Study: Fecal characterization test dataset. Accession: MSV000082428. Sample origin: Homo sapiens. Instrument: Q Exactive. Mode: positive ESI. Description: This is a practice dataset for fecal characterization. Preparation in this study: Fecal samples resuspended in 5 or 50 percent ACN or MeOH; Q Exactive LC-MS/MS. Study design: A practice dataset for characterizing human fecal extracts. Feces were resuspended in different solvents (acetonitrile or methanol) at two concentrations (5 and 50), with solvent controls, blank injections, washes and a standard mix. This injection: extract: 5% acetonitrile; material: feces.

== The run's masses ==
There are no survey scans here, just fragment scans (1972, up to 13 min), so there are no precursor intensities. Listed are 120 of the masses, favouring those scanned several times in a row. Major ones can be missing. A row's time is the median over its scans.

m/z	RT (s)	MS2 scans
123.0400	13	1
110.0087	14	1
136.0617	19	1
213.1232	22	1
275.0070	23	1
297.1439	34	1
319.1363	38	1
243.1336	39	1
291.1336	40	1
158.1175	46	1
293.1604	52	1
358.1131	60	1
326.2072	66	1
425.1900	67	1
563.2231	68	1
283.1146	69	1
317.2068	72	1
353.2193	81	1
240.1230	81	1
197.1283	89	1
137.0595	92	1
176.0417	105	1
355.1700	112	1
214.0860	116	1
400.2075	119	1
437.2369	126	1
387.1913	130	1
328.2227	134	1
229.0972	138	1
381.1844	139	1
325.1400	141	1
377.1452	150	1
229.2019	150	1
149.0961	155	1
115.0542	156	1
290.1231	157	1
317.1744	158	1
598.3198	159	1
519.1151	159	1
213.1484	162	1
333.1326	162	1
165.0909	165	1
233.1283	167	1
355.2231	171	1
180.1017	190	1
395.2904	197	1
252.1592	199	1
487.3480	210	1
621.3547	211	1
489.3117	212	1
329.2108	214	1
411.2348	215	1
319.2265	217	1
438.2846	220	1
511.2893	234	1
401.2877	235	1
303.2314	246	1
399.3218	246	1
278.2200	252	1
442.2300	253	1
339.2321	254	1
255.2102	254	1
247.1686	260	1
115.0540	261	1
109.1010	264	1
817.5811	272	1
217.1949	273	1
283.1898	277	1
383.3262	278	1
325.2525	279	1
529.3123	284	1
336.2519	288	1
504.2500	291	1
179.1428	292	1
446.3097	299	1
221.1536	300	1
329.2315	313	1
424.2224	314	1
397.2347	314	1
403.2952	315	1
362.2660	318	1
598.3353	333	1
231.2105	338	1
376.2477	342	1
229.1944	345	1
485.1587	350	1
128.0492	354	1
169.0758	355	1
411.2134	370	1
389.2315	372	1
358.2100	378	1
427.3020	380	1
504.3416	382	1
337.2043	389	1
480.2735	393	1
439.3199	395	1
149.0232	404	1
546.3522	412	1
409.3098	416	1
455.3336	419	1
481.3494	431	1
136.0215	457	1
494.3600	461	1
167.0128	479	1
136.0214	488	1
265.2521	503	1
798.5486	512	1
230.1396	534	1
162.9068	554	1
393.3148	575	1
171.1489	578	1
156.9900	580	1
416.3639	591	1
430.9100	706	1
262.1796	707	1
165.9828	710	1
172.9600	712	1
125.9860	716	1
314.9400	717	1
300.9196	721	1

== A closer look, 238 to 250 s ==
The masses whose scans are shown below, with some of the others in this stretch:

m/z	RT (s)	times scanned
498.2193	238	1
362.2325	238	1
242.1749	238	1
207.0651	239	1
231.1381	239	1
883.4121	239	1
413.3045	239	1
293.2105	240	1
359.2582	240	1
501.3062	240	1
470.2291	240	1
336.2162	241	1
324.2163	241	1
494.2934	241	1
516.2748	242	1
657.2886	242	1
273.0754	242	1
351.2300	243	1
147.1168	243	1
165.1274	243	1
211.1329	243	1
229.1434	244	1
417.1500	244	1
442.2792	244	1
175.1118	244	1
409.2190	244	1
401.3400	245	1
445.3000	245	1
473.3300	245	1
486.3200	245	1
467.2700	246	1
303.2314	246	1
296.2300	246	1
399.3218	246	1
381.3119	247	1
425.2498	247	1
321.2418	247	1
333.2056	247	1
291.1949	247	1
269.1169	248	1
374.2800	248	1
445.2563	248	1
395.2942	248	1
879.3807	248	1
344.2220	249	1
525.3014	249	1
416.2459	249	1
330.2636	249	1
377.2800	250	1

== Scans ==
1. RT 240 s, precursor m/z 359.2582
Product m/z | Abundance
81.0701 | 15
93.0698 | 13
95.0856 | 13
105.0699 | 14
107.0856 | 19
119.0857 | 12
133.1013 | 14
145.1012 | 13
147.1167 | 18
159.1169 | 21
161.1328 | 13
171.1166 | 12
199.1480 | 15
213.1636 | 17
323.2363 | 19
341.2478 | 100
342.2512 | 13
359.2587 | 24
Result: Composition C23H35O3+; not identified further. (p = 1.00). Likely class: Steroids and steroid derivatives.
Peak formulas, by exact mass:
81.0701 C6H9+
93.0698 C7H9+
95.0856 C7H11+
105.0699 C8H9+
107.0856 C8H11+
119.0857 C9H11+
133.1013 C10H13+
145.1012 C11H13+
147.1167 C11H15+
159.1169 C12H15+
161.1328 C12H17+
171.1166 C13H15+
199.1480 C15H19+
213.1636 C16H21+
323.2363 C23H31O+ (loss of 2 H2O)
341.2478 C23H33O2+ (loss of H2O)
359.2587 C23H35O3+ (precursor)

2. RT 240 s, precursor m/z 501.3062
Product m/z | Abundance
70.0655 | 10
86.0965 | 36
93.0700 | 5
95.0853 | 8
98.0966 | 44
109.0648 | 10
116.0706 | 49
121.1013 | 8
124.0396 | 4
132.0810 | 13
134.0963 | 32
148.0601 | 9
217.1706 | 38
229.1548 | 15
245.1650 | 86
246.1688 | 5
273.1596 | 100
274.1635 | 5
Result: By mass alone: 134.0963 C9H12N+, 132.0810 C9H10N+, 121.1013 C9H13+, 116.0706 C5H10NO2+, 109.0648 C7H9O+, 98.0966 C6H12N+, 95.0853 C7H11+, 93.0700 C7H9+, 86.0965 C5H12N+, 70.0655 C4H8N+. Often a marker: 86.0965 (leucine or isoleucine immonium); isomers are possible. Formula candidates: C27H41N4O5+, score 0.20.

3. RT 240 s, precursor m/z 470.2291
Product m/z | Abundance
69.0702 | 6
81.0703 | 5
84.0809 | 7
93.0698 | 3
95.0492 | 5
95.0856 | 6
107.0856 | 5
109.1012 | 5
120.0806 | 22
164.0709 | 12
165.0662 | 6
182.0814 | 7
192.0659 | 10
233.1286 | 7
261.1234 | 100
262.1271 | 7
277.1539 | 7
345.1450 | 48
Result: Best ion formula, uncertain: C25H32N3O6+. (p = 0.59).
Peak formulas, by exact mass:
69.0702 C5H9+
81.0703 C6H9+
84.0809 C5H10N+
95.0492 C6H7O+
95.0856 C7H11+
107.0856 C8H11+
109.1012 C8H13+
120.0806 C8H10N+
164.0709 C9H10NO2+
165.0662 C8H9N2O2+
182.0814 C9H12NO3+
192.0659 C10H10NO3+
233.1286 C13H17N2O2+
261.1234 C14H17N2O3+
277.1539 C15H21N2O3+
345.1450 C18H21N2O5+

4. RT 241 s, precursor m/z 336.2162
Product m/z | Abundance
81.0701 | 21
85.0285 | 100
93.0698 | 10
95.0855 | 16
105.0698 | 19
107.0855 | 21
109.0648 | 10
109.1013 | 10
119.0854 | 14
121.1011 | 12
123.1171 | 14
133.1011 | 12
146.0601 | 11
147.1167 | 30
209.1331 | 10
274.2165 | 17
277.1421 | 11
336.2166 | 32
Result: Composition C19H30NO4+; not identified further. This scan alone may not settle the call. (p = 0.97).
Peak formulas, by exact mass:
81.0701 C6H9+
85.0285 C4H5O2+
93.0698 C7H9+
95.0855 C7H11+
105.0698 C8H9+
107.0855 C8H11+
109.0648 C7H9O+
109.1013 C8H13+
119.0854 C9H11+
121.1011 C9H13+
123.1171 C9H15+
133.1011 C10H13+
146.0601 C9H8NO+
147.1167 C11H15+
209.1331 C16H17+
274.2165 C18H28NO+ (loss of CH2O3)
336.2166 C19H30NO4+ (precursor)

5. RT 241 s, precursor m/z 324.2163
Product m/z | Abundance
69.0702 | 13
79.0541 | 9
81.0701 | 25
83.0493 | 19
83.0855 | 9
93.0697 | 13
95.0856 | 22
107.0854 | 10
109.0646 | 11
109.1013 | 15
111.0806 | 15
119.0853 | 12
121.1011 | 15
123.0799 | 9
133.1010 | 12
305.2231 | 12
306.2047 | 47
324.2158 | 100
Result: Composition C18H30NO4+; not identified further. (p = 1.00).
Peak formulas, by exact mass:
69.0702 C5H9+
79.0541 C6H7+
81.0701 C6H9+
83.0493 C5H7O+
83.0855 C6H11+
93.0697 C7H9+
95.0856 C7H11+
107.0854 C8H11+
109.0646 C7H9O+
109.1013 C8H13+
111.0806 C7H11O+
119.0853 C9H11+
121.1011 C9H13+
123.0799 C8H11O+
133.1010 C10H13+
324.2158 C18H30NO4+ (precursor)

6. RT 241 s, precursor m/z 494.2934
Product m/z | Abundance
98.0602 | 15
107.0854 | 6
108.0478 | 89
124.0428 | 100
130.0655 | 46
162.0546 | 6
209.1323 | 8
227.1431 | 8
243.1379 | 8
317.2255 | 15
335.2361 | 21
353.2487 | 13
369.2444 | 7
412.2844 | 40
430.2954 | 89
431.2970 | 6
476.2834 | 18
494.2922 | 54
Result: Best ion formula, uncertain: C27H44NO5S+. (p = 0.80). Likely class: Steroids and steroid derivatives.
Chance of each structure for C27H43NO5S [M+H]+:
0.13 CC(CCC(=O)NCCS(C)=O)C1CCC2C3C(=O)CC4CC(O)CCC4(C)C3CC(=O)C12C (in silico)
0.87 something else
Peak formulas, by exact mass:
98.0602 C5H8NO+
107.0854 C8H11+
108.0478 C3H10NOS+
124.0428 C3H10NO2S+
130.0655 C9H8N+
162.0546 C9H8NO2+
209.1323 C16H17+
227.1431 C16H19O+
243.1379 C16H19O2+
317.2255 C24H29+
335.2361 C24H31O+
353.2487 C24H33O2+
369.2444 C21H37O3S+
412.2844 C26H38NO3+
430.2954 C26H40NO4+ (loss of CH4OS)
476.2834 C27H42NO4S+ (loss of H2O)
494.2922 C27H44NO5S+ (precursor)

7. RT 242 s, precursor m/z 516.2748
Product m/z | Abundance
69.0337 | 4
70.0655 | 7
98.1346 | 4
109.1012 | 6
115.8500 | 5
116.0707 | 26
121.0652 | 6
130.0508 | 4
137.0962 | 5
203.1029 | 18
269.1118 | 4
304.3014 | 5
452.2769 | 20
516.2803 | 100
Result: By mass alone: 137.0962 C9H13O+, 121.0652 C8H9O+, 116.0707 C5H10NO2+, 109.1012 C8H13+, 70.0655 C4H8N+, 69.0337 C4H5O+. Often a marker: 70.0655 (proline immonium); isomers are possible.

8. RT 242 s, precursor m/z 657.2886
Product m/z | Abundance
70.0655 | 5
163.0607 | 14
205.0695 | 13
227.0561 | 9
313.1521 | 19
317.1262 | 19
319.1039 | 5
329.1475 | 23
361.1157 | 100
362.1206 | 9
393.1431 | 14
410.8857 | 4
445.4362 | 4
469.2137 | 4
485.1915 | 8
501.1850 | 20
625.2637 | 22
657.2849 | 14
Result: Likely formula C34H42N4O8 ([M+Na]+, ion C34H42N4NaO8+). (p = 0.85).
Peak formulas, by exact mass:
70.0655 C4H8N+
205.0695 C7H10N4NaO2+
227.0561 C11H7N4O2+
313.1521 C16H22N2NaO3+
317.1262 C18H18N2NaO2+
329.1475 C16H22N2NaO4+
361.1157 C19H18N2NaO4+
501.1850 C26H28N3NaO6+•
625.2637 C33H38N4NaO7+ (loss of CH4O)
657.2849 C34H42N4NaO8+ (precursor)

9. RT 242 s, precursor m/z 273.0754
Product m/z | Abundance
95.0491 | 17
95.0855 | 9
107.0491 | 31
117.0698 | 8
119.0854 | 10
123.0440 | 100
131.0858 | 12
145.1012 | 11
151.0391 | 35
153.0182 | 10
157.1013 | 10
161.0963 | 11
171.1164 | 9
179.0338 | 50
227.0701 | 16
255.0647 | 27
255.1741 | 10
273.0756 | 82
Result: Likely formula C15H12O5 ([M+H]+, ion C15H13O5+). (p = 0.94). Likely class: Isoflavonoids.
Chance of each structure for C15H12O5 [M+H]+:
0.52 BIDD:ER0071, O=C1c2c(O)cc(O)cc2OCC1c1ccc(O)cc1
0.18 6-Hydroxydihydrodaidzein, O=C1c2cc(O)c(O)cc2OCC1c1ccc(O)cc1
0.05 8-Hydroxydihydrodaidzein, O=C1c2ccc(O)c(O)c2OCC1c1ccc(O)cc1
0.04 7,8-dihydroxy-3-(4-hydroxyphenyl)-3,4-dihydrochromen-2-one, O=C1Oc2c(ccc(O)c2O)CC1c1ccc(O)cc1
0.21 something else
Peak formulas, by exact mass:
95.0491 C6H7O+
107.0491 C7H7O+
117.0698 C9H9+
123.0440 C7H7O2+
151.0391 C8H7O3+
153.0182 C7H5O4+
157.1013 C12H13+
179.0338 C9H7O4+ (loss of C6H6O)
227.0701 C14H11O3+ (loss of CH2O2)
255.0647 C15H11O4+ (loss of H2O)
273.0756 C15H13O5+ (precursor)

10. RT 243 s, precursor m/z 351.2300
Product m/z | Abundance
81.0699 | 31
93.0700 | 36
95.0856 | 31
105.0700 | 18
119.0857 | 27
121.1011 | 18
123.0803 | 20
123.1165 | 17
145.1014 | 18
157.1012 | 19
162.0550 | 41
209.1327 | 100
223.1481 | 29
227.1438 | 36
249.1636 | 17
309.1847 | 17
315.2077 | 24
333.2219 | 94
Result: Best ion formula, uncertain: C24H31O2+. (p = 0.73).
Chance of each structure for C24H34O4 [M+H-2H2O]+:
0.14 12alpha-hydroxy-3-oxochola-4,6-dien-24-oate, CC(CCC(=O)O)C1CCC2C3C=CC4=CC(=O)CCC4(C)C3CC(O)C12C
0.86 something else
Peak formulas, by exact mass:
81.0699 C6H9+
93.0700 C7H9+
95.0856 C7H11+
105.0700 C8H9+
119.0857 C9H11+
121.1011 C9H13+
123.0803 C8H11O+
123.1165 C9H15+
145.1014 C11H13+
157.1012 C12H13+
209.1327 C16H17+
223.1481 C17H19+
227.1438 C16H19O+
249.1636 C19H21+
309.1847 C21H25O2+ (loss of C3H6)
333.2219 C24H29O+ (loss of H2O)

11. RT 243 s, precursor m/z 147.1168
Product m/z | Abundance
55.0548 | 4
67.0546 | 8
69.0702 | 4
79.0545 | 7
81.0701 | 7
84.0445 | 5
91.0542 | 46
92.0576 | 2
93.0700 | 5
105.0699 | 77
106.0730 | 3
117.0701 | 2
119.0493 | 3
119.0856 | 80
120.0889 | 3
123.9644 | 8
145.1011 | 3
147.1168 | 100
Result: Composition C11H15+; not identified further. (p = 1.00).
Peak formulas, by exact mass:
55.0548 C4H7+ (loss of C7H8)
67.0546 C5H7+ (loss of C6H8)
69.0702 C5H9+ (loss of C6H6)
79.0545 C6H7+ (loss of C5H8)
81.0701 C6H9+ (loss of C5H6)
91.0542 C7H7+ (loss of C4H8)
93.0700 C7H9+ (loss of C4H6)
105.0699 C8H9+ (loss of C3H6)
119.0856 C9H11+ (loss of C2H4)
147.1168 C11H15+ (precursor)

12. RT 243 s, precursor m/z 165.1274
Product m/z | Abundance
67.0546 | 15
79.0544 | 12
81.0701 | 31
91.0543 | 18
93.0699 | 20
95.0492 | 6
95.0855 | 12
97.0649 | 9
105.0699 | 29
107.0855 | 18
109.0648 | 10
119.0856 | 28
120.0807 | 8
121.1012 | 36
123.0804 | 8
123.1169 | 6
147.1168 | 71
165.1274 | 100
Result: The ion is best explained as C11H17O+.
Peak formulas, by exact mass:
67.0546 C5H7+ (loss of C6H10O)
79.0544 C6H7+ (loss of C5H10O)
81.0701 C6H9+ (loss of C5H8O)
91.0543 C7H7+ (loss of C4H10O)
93.0699 C7H9+ (loss of C4H8O)
95.0492 C6H7O+ (loss of C5H10)
95.0855 C7H11+ (loss of C4H6O)
97.0649 C6H9O+ (loss of C5H8)
105.0699 C8H9+ (loss of C3H8O)
107.0855 C8H11+ (loss of C3H6O)
109.0648 C7H9O+ (loss of C4H8)
119.0856 C9H11+ (loss of C2H6O)
121.1012 C9H13+ (loss of C2H4O)
123.0804 C8H11O+ (loss of C3H6)
123.1169 C9H15+ (loss of C2H2O)
147.1168 C11H15+ (loss of H2O)
165.1274 C11H17O+ (precursor)

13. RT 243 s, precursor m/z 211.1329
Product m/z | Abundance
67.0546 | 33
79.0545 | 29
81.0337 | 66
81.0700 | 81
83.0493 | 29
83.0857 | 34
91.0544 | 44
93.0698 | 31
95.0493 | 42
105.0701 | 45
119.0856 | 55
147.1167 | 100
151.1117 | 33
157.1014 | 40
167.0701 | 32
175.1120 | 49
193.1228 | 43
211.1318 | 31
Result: Tentatively the lipid FA 12:2;O2 (C12H20O4, [M+H-H2O]+). (p = 0.57).
Peak formulas, by exact mass:
67.0546 C5H7+
79.0545 C6H7+
81.0337 C5H5O+
81.0700 C6H9+
83.0493 C5H7O+
83.0857 C6H11+
91.0544 C7H7+
93.0698 C7H9+
95.0493 C6H7O+
105.0701 C8H9+
119.0856 C9H11+ (loss of C3H8O3)
147.1167 C11H15+ (loss of CH2O2 + H2O)
151.1117 C10H15O+ (loss of C2H4O2)
157.1014 C12H13+ (loss of 3 H2O)
167.0701 C9H11O3+ (loss of C3H8)
175.1120 C12H15O+ (loss of 2 H2O)
193.1228 C12H17O2+ (loss of H2O)
211.1318 C12H19O3+ (precursor)

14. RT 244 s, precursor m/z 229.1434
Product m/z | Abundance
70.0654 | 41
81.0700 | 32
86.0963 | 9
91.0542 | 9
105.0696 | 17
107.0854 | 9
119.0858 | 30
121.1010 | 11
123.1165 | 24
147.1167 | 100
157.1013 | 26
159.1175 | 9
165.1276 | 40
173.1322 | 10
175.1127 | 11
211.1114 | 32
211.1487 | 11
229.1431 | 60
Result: Appears at about the same time as scan 13, and the two masses fit one molecule, C12H20O4, as [M+H-H2O]+ there and [M+H]+ here. From this scan alone: Mass differences fit 3 H2O to 175.1127, CH2O2 + H2O to 165.1276. By mass alone: 165.1276 C11H17O+, 123.1165 C9H15+, 121.1010 C9H13+, 107.0854 C8H11+, 86.0963 C5H12N+, 81.0700 C6H9+, 70.0654 C4H8N+. Often a marker: 70.0654 (proline immonium); isomers are possible.

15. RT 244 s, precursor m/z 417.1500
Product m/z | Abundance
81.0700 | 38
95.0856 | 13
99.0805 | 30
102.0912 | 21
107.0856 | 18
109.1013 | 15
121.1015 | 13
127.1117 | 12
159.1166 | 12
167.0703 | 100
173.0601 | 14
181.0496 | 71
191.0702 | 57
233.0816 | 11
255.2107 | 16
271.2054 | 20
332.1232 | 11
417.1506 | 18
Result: Formula candidates: C17H25N2O10+, score 0.81; C18H29N2O5S2+, score 0.10. If right, neutral C17H24N2O10, [M+H]+. Assuming C17H25N2O10+: fragment formulas: 233.0816 C13H13O4+, 191.0702 C11H11O3+, 181.0496 C9H9O4+, 173.0601 C11H9O2+, 167.0703 C9H11O3+, 159.1166 C12H15+, 127.1117 C8H15O+, 121.1015 C9H13+, 109.1013 C8H13+, 107.0856 C8H11+, 102.0912 C5H12NO+, 99.0805 C6H11O+, 95.0856 C7H11+, 81.0700 C6H9+.

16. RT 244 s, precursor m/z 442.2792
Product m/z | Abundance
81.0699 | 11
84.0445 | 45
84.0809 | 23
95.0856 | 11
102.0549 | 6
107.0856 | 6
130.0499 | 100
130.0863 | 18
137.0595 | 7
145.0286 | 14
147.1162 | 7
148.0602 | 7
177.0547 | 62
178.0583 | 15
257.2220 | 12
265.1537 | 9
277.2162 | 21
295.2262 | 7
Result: Best ion formula, uncertain: C23H40NO7+. (p = 0.56).
Peak formulas, by exact mass:
81.0699 C6H9+
84.0445 C4H6NO+
84.0809 C5H10N+
95.0856 C7H11+
102.0549 C4H8NO2+
107.0856 C8H11+
130.0499 C5H8NO3+
130.0863 C6H12NO2+
137.0595 C8H9O2+
145.0286 C9H5O2+
147.1162 C11H15+
148.0602 C5H10NO4+
177.0547 C10H9O3+
277.2162 C18H29O2+
295.2262 C18H31O3+

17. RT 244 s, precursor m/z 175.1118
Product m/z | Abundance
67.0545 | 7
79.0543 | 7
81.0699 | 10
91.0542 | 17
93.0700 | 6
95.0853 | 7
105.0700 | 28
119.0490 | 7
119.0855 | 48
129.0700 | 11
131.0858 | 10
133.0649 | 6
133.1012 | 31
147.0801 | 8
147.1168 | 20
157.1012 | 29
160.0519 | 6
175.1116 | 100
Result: Composition C12H15O+; not identified further. Possibly formed in the source. (p = 1.00).
Peak formulas, by exact mass:
67.0545 C5H7+
79.0543 C6H7+ (loss of C6H8O)
81.0699 C6H9+ (loss of C6H6O)
91.0542 C7H7+ (loss of C5H8O)
93.0700 C7H9+ (loss of C5H6O)
95.0853 C7H11+ (loss of C5H4O)
105.0700 C8H9+ (loss of C4H6O)
119.0490 C8H7O+ (loss of C4H8)
119.0855 C9H11+ (loss of C3H4O)
129.0700 C10H9+ (loss of C2H6O)
131.0858 C10H11+ (loss of C2H4O)
133.0649 C9H9O+ (loss of C3H6)
133.1012 C10H13+ (loss of C2H2O)
147.0801 C10H11O+ (loss of C2H4)
147.1168 C11H15+ (loss of CO)
157.1012 C12H13+ (loss of H2O)
175.1116 C12H15O+ (precursor)

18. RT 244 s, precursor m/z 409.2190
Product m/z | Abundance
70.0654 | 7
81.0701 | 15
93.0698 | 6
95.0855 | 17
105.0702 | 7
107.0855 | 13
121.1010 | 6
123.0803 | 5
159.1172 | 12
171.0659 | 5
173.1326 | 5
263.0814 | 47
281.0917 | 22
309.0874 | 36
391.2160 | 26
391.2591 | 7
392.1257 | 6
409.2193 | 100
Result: By mass alone: 173.1326 C13H17+, 159.1172 C12H15+, 123.0803 C8H11O+, 121.1010 C9H13+, 107.0855 C8H11+, 105.0702 C8H9+, 95.0855 C7H11+, 93.0698 C7H9+, 81.0701 C6H9+, 70.0654 C4H8N+. Often a marker: 70.0654 (proline immonium); isomers are possible.

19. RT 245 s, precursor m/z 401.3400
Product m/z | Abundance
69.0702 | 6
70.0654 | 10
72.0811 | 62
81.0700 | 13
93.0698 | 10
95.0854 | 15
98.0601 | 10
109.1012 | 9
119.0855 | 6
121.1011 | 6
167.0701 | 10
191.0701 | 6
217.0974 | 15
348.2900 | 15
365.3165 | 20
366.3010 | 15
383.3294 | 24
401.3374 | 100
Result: Mass differences fit H2O to 383.3294. By mass alone: 121.1011 C9H13+, 119.0855 C9H11+, 109.1012 C8H13+, 98.0601 C5H8NO+, 95.0854 C7H11+, 93.0698 C7H9+, 81.0700 C6H9+, 72.0811 C4H10N+, 70.0654 C4H8N+, 69.0702 C5H9+. Often a marker: 70.0654 (proline immonium); isomers are possible.

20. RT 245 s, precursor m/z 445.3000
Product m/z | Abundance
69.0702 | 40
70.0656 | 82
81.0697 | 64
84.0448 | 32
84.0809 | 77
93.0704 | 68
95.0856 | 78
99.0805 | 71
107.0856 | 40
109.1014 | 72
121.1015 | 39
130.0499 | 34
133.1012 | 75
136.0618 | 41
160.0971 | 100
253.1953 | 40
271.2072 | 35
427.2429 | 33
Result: By mass alone: 160.0971 C7H14NO3+, 136.0618 C5H6N5+, 133.1012 C10H13+, 130.0499 C5H8NO3+, 121.1015 C9H13+, 109.1014 C8H13+, 107.0856 C8H11+, 99.0805 C6H11O+, 95.0856 C7H11+, 93.0704 C7H9+, 84.0809 C5H10N+, 84.0448 C4H6NO+, 81.0697 C6H9+, 70.0656 C4H8N+, 69.0702 C5H9+. Often a marker: 136.0618 (protonated adenine), 84.0809 (lysine or pipecolate immonium), 84.0448 (glutamate or glutamine fragment); isomers are possible.

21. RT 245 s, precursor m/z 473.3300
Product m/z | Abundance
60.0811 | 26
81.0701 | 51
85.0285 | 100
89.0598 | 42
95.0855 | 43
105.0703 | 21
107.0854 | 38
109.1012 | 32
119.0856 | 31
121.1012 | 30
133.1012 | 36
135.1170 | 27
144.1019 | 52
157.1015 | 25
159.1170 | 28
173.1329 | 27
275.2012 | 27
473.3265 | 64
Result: By mass alone: 173.1329 C13H17+, 159.1170 C12H15+, 157.1015 C12H13+, 144.1019 C7H14NO2+, 135.1170 C10H15+, 133.1012 C10H13+, 121.1012 C9H13+, 119.0856 C9H11+, 109.1012 C8H13+, 107.0854 C8H11+, 105.0703 C8H9+, 95.0855 C7H11+, 89.0598 C4H9O2+, 85.0285 C4H5O2+, 81.0701 C6H9+, 60.0811 C3H10N+. Often a marker: 89.0598 (polyethylene glycol unit), 85.0285 (the acylcarnitine marker); isomers are possible.

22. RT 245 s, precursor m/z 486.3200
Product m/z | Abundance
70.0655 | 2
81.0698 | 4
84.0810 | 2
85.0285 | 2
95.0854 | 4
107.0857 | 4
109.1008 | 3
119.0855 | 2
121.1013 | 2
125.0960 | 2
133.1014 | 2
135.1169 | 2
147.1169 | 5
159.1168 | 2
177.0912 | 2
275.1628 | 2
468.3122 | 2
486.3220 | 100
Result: Best ion formula, uncertain: C29H44NO5+. (p = 0.85).
Peak formulas, by exact mass:
70.0655 C4H8N+
81.0698 C6H9+
84.0810 C5H10N+
85.0285 C4H5O2+
95.0854 C7H11+
107.0857 C8H11+
109.1008 C8H13+
119.0855 C9H11+
121.1013 C9H13+
125.0960 C8H13O+
133.1014 C10H13+
135.1169 C10H15+
147.1169 C11H15+
159.1168 C12H15+
177.0912 C11H13O2+
468.3122 C29H42NO4+ (loss of H2O)
486.3220 C29H44NO5+ (precursor)

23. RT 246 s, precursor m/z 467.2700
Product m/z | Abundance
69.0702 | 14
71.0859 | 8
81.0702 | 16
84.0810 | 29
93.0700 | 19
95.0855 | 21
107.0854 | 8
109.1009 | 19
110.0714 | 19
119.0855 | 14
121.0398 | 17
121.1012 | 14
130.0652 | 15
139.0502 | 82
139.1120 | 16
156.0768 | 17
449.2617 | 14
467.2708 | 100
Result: By mass alone: 156.0768 C6H10N3O2+, 139.1120 C9H15O+, 139.0502 C6H7N2O2+, 130.0652 C9H8N+, 121.1012 C9H13+, 119.0855 C9H11+, 110.0714 C5H8N3+, 109.1009 C8H13+, 107.0854 C8H11+, 95.0855 C7H11+, 93.0700 C7H9+, 84.0810 C5H10N+, 81.0702 C6H9+, 71.0859 C5H11+, 69.0702 C5H9+. Often a marker: 130.0652 (indole methylene), 110.0714 (histidine immonium), 84.0810 (lysine or pipecolate immonium); isomers are possible.

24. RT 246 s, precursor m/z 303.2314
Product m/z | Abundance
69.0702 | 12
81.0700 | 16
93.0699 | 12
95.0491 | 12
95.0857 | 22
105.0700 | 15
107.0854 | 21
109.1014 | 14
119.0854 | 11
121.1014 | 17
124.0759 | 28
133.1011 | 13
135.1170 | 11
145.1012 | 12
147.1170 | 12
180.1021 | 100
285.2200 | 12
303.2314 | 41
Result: Composition C20H31O2+; not identified further. This scan alone may not settle the call. (p = 0.98).
Peak formulas, by exact mass:
69.0702 C5H9+
81.0700 C6H9+
93.0699 C7H9+
95.0491 C6H7O+
95.0857 C7H11+
105.0700 C8H9+
107.0854 C8H11+
109.1014 C8H13+
119.0854 C9H11+
121.1014 C9H13+
133.1011 C10H13+
135.1170 C10H15+
145.1012 C11H13+
147.1170 C11H15+
285.2200 C20H29O+ (loss of H2O)
303.2314 C20H31O2+ (precursor)

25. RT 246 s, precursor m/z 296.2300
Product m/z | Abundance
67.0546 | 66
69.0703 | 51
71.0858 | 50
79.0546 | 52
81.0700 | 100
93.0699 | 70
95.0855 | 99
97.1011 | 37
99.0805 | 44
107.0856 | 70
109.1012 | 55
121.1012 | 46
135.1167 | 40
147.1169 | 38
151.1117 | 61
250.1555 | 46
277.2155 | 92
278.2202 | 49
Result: Mass differences fit H2O to 278.2202. By mass alone: 99.0805 C6H11O+, 97.1011 C7H13+, 95.0855 C7H11+, 93.0699 C7H9+, 81.0700 C6H9+, 79.0546 C6H7+, 71.0858 C5H11+, 69.0703 C5H9+, 67.0546 C5H7+.

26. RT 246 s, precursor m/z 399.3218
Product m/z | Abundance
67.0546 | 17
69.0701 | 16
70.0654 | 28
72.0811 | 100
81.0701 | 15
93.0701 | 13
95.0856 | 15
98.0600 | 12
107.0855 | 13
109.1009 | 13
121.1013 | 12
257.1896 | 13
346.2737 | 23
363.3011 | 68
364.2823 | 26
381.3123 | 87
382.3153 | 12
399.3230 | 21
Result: Likely formula C22H42N2O4 ([M+H]+, ion C22H43N2O4+). (p = 0.91).
Peak formulas, by exact mass:
67.0546 C5H7+
69.0701 C5H9+
70.0654 C4H8N+
72.0811 C4H10N+
81.0701 C6H9+
93.0701 C7H9+
95.0856 C7H11+
98.0600 C5H8NO+
107.0855 C8H11+
109.1009 C8H13+
121.1013 C9H13+
346.2737 C22H36NO2+ (loss of 2 H2O + NH3)
363.3011 C22H39N2O2+ (loss of 2 H2O)
381.3123 C22H41N2O3+ (loss of H2O)
399.3230 C22H43N2O4+ (precursor)

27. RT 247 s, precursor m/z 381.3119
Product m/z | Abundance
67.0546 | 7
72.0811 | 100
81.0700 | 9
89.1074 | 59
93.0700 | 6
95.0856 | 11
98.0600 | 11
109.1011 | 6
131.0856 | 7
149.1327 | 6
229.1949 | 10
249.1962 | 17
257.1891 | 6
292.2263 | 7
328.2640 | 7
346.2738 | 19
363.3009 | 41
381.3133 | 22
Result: Elutes with scan 26, and together they fit one molecule, C22H42N2O4, as [M+H]+ there and [M+H-H2O]+ here. So this ion is probably C22H41N2O3+.
Chance of each structure for C22H40N2O3 [M+H]+:
0.11 CCCCCC(O)C=CC1CCC(=O)C1CCCCC(=O)NCCCCN (in silico)
0.89 something else
Peak formulas, by exact mass:
67.0546 C5H7+
72.0811 C4H10N+
81.0700 C6H9+
89.1074 C4H13N2+
93.0700 C7H9+
95.0856 C7H11+
98.0600 C5H8NO+
109.1011 C8H13+
131.0856 C10H11+
149.1327 C11H17+
249.1962 C15H25N2O+
292.2263 C18H30NO2+ (loss of C4H11NO)
328.2640 C22H34NO+ (loss of 2 H2O + NH3)
346.2738 C22H36NO2+ (loss of H2O + NH3)
363.3009 C22H39N2O2+ (loss of H2O)
381.3133 C22H41N2O3+ (precursor)

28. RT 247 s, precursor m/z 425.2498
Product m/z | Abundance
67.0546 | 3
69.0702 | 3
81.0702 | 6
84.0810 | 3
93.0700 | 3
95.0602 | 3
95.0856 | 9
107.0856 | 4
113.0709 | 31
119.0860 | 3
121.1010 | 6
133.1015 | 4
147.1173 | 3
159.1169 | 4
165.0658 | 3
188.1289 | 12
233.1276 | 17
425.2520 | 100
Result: By mass alone: 159.1169 C12H15+, 147.1173 C11H15+, 133.1015 C10H13+, 121.1010 C9H13+, 119.0860 C9H11+, 113.0709 C5H9N2O+, 107.0856 C8H11+, 95.0856 C7H11+, 95.0602 C5H7N2+, 93.0700 C7H9+, 84.0810 C5H10N+, 81.0702 C6H9+, 69.0702 C5H9+, 67.0546 C5H7+.

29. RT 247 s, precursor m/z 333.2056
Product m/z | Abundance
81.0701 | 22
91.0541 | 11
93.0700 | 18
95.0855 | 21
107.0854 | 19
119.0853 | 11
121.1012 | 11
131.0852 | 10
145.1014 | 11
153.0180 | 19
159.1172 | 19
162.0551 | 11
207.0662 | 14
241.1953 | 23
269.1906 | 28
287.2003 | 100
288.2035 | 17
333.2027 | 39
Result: [M+H]+ of C20H28O4; best candidate, uncertain: pinusolidic acid, C=C1CCC2C(C)(C(=O)O)CCCC2(C)C1CCC1=CCOC1=O. (p = 0.54).
Chance of each structure for C20H28O4 [M+H]+:
0.54 pinusolidic acid, C=C1CCC2C(C)(C(=O)O)CCCC2(C)C1CCC1=CCOC1=O
0.07 C=C1CCC2C(C)(C(=O)O)CCCC2(C)C1CCC1=CC(=O)OC1
0.07 Gibberellin A12, C=C1CC23CC1CCC2C1(C)CCCC(C)(C(=O)O)C1C3C(=O)O
0.04 CC1CCC2C3(C)CCCC2(OC3=O)C1(C)CCC1=CC(=O)OC1
0.03 C=C1C(=O)OC23CCC4C(C)(C(=O)O)CCCC4(C)C2CCC1C3
0.25 something else
Peak formulas, by exact mass:
81.0701 C6H9+
91.0541 C7H7+
93.0700 C7H9+
95.0855 C7H11+
107.0854 C8H11+
119.0853 C9H11+
121.1012 C9H13+
131.0852 C10H11+
145.1014 C11H13+
153.0180 C7H5O4+
159.1172 C12H15+
241.1953 C18H25+ (loss of C2H4O4)
269.1906 C19H25O+ (loss of CH2O2 + H2O)
287.2003 C19H27O2+ (loss of CH2O2)
333.2027 C20H29O4+ (precursor)

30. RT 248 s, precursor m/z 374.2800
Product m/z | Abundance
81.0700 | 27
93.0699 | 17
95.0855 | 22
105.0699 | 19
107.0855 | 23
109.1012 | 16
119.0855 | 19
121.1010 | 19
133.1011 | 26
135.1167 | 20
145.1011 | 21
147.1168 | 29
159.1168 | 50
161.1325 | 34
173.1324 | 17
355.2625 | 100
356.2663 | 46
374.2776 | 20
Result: By mass alone: 173.1324 C13H17+, 161.1325 C12H17+, 159.1168 C12H15+, 147.1168 C11H15+, 145.1011 C11H13+, 135.1167 C10H15+, 133.1011 C10H13+, 121.1010 C9H13+, 119.0855 C9H11+, 109.1012 C8H13+, 107.0855 C8H11+, 105.0699 C8H9+, 95.0855 C7H11+, 93.0699 C7H9+, 81.0700 C6H9+.

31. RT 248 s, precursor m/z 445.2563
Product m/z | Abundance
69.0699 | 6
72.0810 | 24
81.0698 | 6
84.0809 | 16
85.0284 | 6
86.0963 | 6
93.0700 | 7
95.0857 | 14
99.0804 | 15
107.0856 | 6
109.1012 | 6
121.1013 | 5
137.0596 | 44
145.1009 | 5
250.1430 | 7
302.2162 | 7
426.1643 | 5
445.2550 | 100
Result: By mass alone: 145.1009 C11H13+, 121.1013 C9H13+, 109.1012 C8H13+, 107.0856 C8H11+, 99.0804 C6H11O+, 95.0857 C7H11+, 93.0700 C7H9+, 86.0963 C5H12N+, 85.0284 C4H5O2+, 84.0809 C5H10N+, 81.0698 C6H9+, 72.0810 C4H10N+, 69.0699 C5H9+. Often a marker: 84.0809 (lysine or pipecolate immonium); isomers are possible.

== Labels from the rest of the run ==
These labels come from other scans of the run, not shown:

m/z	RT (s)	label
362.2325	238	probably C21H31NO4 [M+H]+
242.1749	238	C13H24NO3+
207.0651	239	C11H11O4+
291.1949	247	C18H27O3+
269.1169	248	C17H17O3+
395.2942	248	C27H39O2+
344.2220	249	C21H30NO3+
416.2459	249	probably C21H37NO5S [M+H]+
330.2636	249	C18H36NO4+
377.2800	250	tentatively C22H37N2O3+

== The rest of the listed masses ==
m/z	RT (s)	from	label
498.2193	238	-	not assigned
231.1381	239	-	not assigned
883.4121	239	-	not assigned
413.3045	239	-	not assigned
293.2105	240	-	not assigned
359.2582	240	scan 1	C23H35O3+
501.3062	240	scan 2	not assigned
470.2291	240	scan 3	tentatively C25H32N3O6+
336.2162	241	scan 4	probably C19H30NO4+
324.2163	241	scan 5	C18H30NO4+
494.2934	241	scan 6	tentatively C27H44NO5S+
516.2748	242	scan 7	not assigned
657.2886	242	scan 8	probably C34H42N4O8 [M+Na]+
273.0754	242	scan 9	probably C15H12O5 [M+H]+
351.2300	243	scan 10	tentatively C24H31O2+
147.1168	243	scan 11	C11H15+
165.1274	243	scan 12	C11H17O+
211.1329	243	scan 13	tentatively FA 12:2;O2, C12H20O4 [M+H-H2O]+
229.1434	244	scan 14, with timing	probably [M+H]+ of the molecule that gives 211.1329 (tentatively FA 12:2;O2)
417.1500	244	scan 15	not assigned
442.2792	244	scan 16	tentatively C23H40NO7+
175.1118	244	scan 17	C12H15O+
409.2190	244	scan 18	not assigned
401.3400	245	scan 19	not assigned
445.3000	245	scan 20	not assigned
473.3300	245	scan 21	not assigned
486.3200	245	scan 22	tentatively C29H44NO5+
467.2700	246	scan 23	not assigned
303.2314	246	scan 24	probably C20H31O2+
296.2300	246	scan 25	not assigned
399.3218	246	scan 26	probably C22H42N2O4 [M+H]+
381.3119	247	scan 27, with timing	probably [M+H-H2O]+ of the molecule that gives 399.3218 (C22H42N2O4)
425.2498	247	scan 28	not assigned
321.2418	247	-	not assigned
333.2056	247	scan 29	tentatively pinusolidic acid, C20H28O4 [M+H]+
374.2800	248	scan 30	not assigned
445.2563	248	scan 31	not assigned
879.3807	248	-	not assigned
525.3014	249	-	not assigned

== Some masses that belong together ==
- At 243 s, 2 masses probably come from one molecule, tentatively FA 12:2;O2 (C12H20O4): 211.1329 [M+H-H2O]+ and 229.1434 [M+H]+.
- At 246 s, 2 masses probably come from one molecule, C22H42N2O4: 399.3218 [M+H]+ and 381.3119 [M+H-H2O]+.